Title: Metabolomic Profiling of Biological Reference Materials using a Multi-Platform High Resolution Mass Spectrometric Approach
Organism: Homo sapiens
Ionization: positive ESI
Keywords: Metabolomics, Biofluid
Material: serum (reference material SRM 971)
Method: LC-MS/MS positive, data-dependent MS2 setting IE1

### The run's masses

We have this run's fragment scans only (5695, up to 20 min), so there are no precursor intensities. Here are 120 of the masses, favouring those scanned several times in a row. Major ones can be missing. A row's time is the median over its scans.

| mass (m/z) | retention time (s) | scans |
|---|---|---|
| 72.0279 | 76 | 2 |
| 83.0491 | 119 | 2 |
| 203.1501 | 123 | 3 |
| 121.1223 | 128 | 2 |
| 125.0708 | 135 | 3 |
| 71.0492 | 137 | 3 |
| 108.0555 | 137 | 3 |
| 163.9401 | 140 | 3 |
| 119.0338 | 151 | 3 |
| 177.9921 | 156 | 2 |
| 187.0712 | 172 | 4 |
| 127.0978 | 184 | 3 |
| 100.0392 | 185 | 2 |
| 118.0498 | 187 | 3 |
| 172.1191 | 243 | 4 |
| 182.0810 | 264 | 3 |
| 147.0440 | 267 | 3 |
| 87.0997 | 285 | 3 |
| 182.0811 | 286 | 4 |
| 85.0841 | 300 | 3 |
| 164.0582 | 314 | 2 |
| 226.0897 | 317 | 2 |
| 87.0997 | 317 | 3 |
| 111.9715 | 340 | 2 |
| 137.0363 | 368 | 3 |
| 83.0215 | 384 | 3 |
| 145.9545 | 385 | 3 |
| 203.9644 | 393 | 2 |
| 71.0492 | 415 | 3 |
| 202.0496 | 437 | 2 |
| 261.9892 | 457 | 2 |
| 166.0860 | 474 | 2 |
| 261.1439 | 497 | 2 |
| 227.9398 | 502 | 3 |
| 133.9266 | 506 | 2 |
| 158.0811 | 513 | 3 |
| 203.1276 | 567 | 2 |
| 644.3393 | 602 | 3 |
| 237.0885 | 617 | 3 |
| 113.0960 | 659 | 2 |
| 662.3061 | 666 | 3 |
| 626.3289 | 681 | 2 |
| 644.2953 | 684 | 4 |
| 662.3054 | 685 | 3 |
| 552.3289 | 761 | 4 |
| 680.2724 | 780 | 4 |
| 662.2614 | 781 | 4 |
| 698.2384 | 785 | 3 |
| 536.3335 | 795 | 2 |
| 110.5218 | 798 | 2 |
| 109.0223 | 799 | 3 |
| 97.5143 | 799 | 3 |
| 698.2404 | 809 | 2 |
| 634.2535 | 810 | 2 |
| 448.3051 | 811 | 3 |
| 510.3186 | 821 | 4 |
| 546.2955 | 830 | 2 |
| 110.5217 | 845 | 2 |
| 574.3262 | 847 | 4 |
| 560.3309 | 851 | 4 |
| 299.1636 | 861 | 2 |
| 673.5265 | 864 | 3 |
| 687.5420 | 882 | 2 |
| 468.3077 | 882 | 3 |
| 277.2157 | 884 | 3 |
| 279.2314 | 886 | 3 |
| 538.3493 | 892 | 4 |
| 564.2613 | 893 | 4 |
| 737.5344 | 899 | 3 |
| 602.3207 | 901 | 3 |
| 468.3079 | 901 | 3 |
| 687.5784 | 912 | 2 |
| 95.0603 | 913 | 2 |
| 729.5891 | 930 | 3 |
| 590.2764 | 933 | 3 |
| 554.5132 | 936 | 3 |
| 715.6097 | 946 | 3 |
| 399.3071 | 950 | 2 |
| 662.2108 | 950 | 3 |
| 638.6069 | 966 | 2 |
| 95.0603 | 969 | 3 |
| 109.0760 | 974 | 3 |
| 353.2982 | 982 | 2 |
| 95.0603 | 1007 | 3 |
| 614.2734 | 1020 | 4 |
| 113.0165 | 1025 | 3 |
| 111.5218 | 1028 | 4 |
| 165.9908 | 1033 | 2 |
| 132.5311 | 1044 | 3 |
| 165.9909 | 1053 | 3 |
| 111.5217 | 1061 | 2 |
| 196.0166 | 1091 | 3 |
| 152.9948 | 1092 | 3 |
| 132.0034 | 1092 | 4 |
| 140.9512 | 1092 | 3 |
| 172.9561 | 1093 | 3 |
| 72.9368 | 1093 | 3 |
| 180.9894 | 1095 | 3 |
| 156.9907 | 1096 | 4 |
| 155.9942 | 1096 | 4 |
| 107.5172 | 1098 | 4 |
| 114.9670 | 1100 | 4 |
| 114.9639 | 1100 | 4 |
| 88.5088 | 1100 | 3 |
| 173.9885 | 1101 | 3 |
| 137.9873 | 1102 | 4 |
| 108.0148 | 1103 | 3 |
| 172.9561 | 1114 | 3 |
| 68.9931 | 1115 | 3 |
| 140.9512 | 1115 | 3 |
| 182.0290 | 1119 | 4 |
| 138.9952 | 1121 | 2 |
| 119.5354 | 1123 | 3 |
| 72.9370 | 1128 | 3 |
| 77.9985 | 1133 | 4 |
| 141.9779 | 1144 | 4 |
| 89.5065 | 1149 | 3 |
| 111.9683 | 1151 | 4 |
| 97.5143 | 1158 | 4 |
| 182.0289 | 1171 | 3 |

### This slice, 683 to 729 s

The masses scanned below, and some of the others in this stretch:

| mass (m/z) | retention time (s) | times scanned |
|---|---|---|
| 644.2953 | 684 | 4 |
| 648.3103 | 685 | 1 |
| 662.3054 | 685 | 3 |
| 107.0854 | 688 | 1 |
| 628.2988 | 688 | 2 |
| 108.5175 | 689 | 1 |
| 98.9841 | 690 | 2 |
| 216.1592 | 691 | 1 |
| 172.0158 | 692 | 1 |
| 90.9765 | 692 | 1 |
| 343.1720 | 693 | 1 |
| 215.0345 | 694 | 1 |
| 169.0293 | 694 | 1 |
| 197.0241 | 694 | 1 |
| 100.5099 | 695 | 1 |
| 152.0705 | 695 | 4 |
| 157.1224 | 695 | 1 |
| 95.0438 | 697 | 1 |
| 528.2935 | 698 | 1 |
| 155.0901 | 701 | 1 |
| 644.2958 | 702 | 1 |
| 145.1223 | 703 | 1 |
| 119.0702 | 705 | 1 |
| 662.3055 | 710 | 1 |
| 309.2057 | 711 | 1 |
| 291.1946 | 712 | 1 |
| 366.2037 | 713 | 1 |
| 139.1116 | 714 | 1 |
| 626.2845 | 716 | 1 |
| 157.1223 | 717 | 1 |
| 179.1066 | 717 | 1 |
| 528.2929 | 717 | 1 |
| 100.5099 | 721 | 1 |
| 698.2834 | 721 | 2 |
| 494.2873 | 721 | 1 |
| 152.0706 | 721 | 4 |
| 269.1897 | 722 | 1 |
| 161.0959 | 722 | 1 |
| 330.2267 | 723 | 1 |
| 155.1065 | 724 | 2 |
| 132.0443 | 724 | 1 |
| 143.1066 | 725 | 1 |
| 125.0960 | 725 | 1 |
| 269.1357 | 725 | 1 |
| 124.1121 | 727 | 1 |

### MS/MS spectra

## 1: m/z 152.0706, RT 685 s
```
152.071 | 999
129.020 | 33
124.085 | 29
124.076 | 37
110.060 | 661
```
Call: C8H10NO2+; most likely C8H9NO2 as [M+H]+. No structure assigned.
Annotated peaks: 152.071 = C8H10NO2+ (precursor); 124.076 = C7H10NO+; 110.060 = C6H8NO+
Structure candidates for C8H9NO2 [M+H]+, most likely first: 3-Acetamidophenol, CC(=O)Nc1cccc(O)c1: 0.30; Acetaminophen, CC(=O)Nc1ccc(O)cc1: 0.05; none of these: 0.65

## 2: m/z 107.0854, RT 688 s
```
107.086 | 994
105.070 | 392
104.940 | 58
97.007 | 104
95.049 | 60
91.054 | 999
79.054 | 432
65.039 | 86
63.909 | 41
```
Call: Ion formula C8H11+; adduct and structure open.
Annotated peaks: 107.086 = C8H11+ (precursor); 91.054 = C7H7+; 79.054 = C6H7+; 65.039 = C5H5+

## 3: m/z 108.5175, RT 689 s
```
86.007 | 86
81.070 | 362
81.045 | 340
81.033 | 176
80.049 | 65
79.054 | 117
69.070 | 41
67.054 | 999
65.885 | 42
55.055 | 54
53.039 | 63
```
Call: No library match. Formula: undetermined.

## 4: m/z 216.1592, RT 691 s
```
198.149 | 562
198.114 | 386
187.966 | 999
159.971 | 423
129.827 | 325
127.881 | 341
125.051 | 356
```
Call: C11H22NO3+; most likely C11H21NO3 as [M+H]+. No structure assigned.

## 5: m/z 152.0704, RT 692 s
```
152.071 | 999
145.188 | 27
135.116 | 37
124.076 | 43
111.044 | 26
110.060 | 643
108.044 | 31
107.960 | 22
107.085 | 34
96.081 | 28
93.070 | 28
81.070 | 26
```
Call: Ion formula C8H10NO2+; adduct and structure open.
Annotated peaks: 152.071 = C8H10NO2+ (precursor); 124.076 = C7H10NO+; 111.044 = C6H7O2+; 110.060 = C6H8NO+; 108.044 = C6H6NO+; 96.081 = C6H10N+; 93.070 = C7H9+; 81.070 = C6H9+

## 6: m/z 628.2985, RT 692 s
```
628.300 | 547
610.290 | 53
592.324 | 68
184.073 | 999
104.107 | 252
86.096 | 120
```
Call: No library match. Candidate ion formulas, none certain: C34H43N3NaO7+ 0.29. Low-mass fragments fit 104.107 C5H14NO+, 86.096 C5H12N+. Often a marker: 104.107 (choline); isomers are possible.

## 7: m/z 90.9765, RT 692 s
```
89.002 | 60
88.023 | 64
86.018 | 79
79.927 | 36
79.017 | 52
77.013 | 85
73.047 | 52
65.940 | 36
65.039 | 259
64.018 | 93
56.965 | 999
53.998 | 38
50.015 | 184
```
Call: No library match. Formula: undetermined.

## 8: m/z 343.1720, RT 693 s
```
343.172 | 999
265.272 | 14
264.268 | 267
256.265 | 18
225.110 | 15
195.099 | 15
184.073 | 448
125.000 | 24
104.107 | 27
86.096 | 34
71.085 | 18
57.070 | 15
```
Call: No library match. Formula: undetermined. Low-mass fragments fit 104.107 C5H14NO+, 86.096 C5H12N+.

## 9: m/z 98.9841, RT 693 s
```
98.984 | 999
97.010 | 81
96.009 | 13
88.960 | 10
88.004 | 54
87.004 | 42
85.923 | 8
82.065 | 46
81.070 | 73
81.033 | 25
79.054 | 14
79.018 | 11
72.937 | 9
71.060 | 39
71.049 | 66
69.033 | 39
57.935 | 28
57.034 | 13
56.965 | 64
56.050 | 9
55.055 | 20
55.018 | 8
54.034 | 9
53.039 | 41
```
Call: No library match. Formula: undetermined.

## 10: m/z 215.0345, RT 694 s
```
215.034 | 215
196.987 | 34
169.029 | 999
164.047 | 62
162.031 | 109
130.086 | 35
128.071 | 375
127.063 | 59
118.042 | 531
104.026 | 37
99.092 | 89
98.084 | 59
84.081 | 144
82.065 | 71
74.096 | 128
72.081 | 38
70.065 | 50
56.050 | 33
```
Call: C6H13Cl2N2O2+; most likely C6H12Cl2N2O2 as [M+H]+. No structure assigned. Class: Carboxylic acids and derivatives.
Annotated peaks: 215.034 = C6H13Cl2N2O2+ (precursor); 169.029 = C5H11Cl2N2+; 164.047 = C6H11ClNO2+; 118.042 = C5H9ClN+; 99.092 = C5H11N2+; 84.081 = C5H10N+; 82.065 = C5H8N+; 74.096 = C4H12N+; 70.065 = C4H8N+
Structure candidates for C6H12Cl2N2O2 [M+H]+, most likely first: 2,6-bis(chloroamino)hexanoic acid, O=C(O)C(CCCCNCl)NCl: 0.33; 2-amino-6-(dichloroamino)hexanoic acid, NC(CCCCN(Cl)Cl)C(=O)O: 0.16; none of these: 0.51

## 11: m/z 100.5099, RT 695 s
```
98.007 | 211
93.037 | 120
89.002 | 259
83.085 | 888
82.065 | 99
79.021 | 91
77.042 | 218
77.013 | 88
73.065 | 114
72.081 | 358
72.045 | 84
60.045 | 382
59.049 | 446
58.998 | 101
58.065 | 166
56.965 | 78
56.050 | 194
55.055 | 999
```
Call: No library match. Formula: undetermined.

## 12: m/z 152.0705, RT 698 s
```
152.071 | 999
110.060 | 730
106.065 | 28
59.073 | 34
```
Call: C8H10NO2+; most likely C8H9NO2 as [M+H]+. No structure assigned.
Annotated peaks: 152.071 = C8H10NO2+ (precursor); 110.060 = C6H8NO+
Structure candidates for C8H9NO2 [M+H]+, most likely first: Acetaminophen, CC(=O)Nc1ccc(O)cc1: 0.30; none of these: 0.70

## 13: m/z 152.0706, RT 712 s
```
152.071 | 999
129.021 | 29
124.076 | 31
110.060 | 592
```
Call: C8H10NO2+; most likely C8H9NO2 as [M+H]+. No structure assigned.
Annotated peaks: 152.071 = C8H10NO2+ (precursor); 124.076 = C7H10NO+; 110.060 = C6H8NO+
Structure candidates for C8H9NO2 [M+H]+, most likely first: Acetaminophen, CC(=O)Nc1ccc(O)cc1: 0.30; none of these: 0.70

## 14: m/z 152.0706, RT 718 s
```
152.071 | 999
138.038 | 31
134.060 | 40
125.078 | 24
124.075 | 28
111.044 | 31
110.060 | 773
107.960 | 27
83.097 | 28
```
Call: Ion formula C8H10NO2+; adduct and structure open.
Annotated peaks: 152.071 = C8H10NO2+ (precursor); 134.060 = C8H8NO+; 111.044 = C6H7O2+; 110.060 = C6H8NO+

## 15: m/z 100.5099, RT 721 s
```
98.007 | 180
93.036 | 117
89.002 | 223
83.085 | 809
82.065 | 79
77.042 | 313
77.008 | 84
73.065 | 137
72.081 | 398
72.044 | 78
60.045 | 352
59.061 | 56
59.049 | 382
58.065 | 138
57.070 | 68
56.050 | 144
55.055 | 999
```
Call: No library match. Formula: undetermined.

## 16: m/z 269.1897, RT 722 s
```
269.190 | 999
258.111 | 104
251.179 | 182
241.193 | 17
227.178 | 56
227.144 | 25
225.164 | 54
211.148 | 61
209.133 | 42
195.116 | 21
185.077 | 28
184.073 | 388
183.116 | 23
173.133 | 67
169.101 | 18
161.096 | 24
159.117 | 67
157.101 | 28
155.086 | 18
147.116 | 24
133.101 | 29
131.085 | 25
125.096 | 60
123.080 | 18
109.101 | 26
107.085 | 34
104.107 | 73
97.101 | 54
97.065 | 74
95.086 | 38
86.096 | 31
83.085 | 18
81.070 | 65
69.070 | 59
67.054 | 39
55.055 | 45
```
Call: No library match. Formula: undetermined. Precursor loses H2O to 251.179, C2H2O to 227.178. Low-mass fragments fit 173.133 C13H17+, 159.117 C12H15+, 157.101 C12H13+, 147.116 C11H15+, 133.101 C10H13+, 131.085 C10H11+, 125.096 C8H13O+, 109.101 C8H13+, 107.085 C8H11+, 104.107 C5H14NO+, 97.101 C7H13+, 97.065 C6H9O+, 95.086 C7H11+, 81.070 C6H9+, 69.070 C5H9+, 67.054 C5H7+, 55.055 C4H7+. Often a marker: 104.107 (choline); isomers are possible.

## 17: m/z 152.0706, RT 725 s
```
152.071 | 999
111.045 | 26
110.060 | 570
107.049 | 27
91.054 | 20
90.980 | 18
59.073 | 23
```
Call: Ion formula C8H10NO2+; adduct and structure open.
Annotated peaks: 152.071 = C8H10NO2+ (precursor); 111.045 = C6H7O2+; 110.060 = C6H8NO+; 107.049 = C7H7O+

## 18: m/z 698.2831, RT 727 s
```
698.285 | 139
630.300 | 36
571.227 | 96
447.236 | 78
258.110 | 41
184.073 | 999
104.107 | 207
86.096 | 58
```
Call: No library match. Formula: undetermined. Low-mass fragments fit 104.107 C5H14NO+, 86.096 C5H12N+. Often a marker: 104.107 (choline); isomers are possible.

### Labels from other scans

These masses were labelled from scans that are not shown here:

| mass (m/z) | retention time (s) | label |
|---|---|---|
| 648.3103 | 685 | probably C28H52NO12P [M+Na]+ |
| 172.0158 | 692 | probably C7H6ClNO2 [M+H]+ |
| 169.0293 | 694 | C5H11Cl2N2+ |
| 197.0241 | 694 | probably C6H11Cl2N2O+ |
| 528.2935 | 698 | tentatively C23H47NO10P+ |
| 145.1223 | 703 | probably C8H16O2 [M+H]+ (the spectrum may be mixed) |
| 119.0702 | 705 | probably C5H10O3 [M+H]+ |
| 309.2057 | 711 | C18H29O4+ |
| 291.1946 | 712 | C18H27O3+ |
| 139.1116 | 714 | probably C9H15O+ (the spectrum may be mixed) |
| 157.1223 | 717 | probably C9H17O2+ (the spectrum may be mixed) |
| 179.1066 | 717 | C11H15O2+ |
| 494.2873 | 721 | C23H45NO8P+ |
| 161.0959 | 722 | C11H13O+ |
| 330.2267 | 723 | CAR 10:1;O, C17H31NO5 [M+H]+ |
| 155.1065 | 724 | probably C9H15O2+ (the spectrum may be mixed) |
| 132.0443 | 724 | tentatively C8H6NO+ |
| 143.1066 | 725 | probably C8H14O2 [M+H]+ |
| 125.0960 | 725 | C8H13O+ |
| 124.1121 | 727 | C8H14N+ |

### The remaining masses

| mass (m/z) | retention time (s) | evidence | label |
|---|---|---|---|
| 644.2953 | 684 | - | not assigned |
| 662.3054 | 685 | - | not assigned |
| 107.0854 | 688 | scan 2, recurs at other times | C8H11+ (perhaps background, or a peak's tail) |
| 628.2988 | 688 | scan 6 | not assigned |
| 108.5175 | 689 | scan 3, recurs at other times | not assigned (perhaps background, or a peak's tail) |
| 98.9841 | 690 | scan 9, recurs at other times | not assigned (perhaps background, or a peak's tail) |
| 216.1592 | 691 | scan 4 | probably C11H21NO3 [M+H]+ |
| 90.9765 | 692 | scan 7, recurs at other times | not assigned (perhaps background, or a peak's tail) |
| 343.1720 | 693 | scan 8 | not assigned |
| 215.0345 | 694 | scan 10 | probably C6H12Cl2N2O2 [M+H]+ |
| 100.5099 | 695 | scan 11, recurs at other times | not assigned (perhaps background, or a peak's tail) |
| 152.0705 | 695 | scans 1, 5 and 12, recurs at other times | probably C8H9NO2 [M+H]+ (perhaps background, or a peak's tail) |
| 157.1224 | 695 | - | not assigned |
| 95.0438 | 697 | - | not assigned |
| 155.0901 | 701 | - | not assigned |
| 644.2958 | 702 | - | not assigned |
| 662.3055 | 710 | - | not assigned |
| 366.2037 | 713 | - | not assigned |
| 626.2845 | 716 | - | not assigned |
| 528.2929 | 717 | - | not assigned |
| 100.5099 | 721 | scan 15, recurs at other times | not assigned (perhaps background, or a peak's tail) |
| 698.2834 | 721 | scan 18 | not assigned |
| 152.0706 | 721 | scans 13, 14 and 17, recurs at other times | probably C8H9NO2 [M+H]+ (perhaps background, or a peak's tail) |
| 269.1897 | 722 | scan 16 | not assigned |
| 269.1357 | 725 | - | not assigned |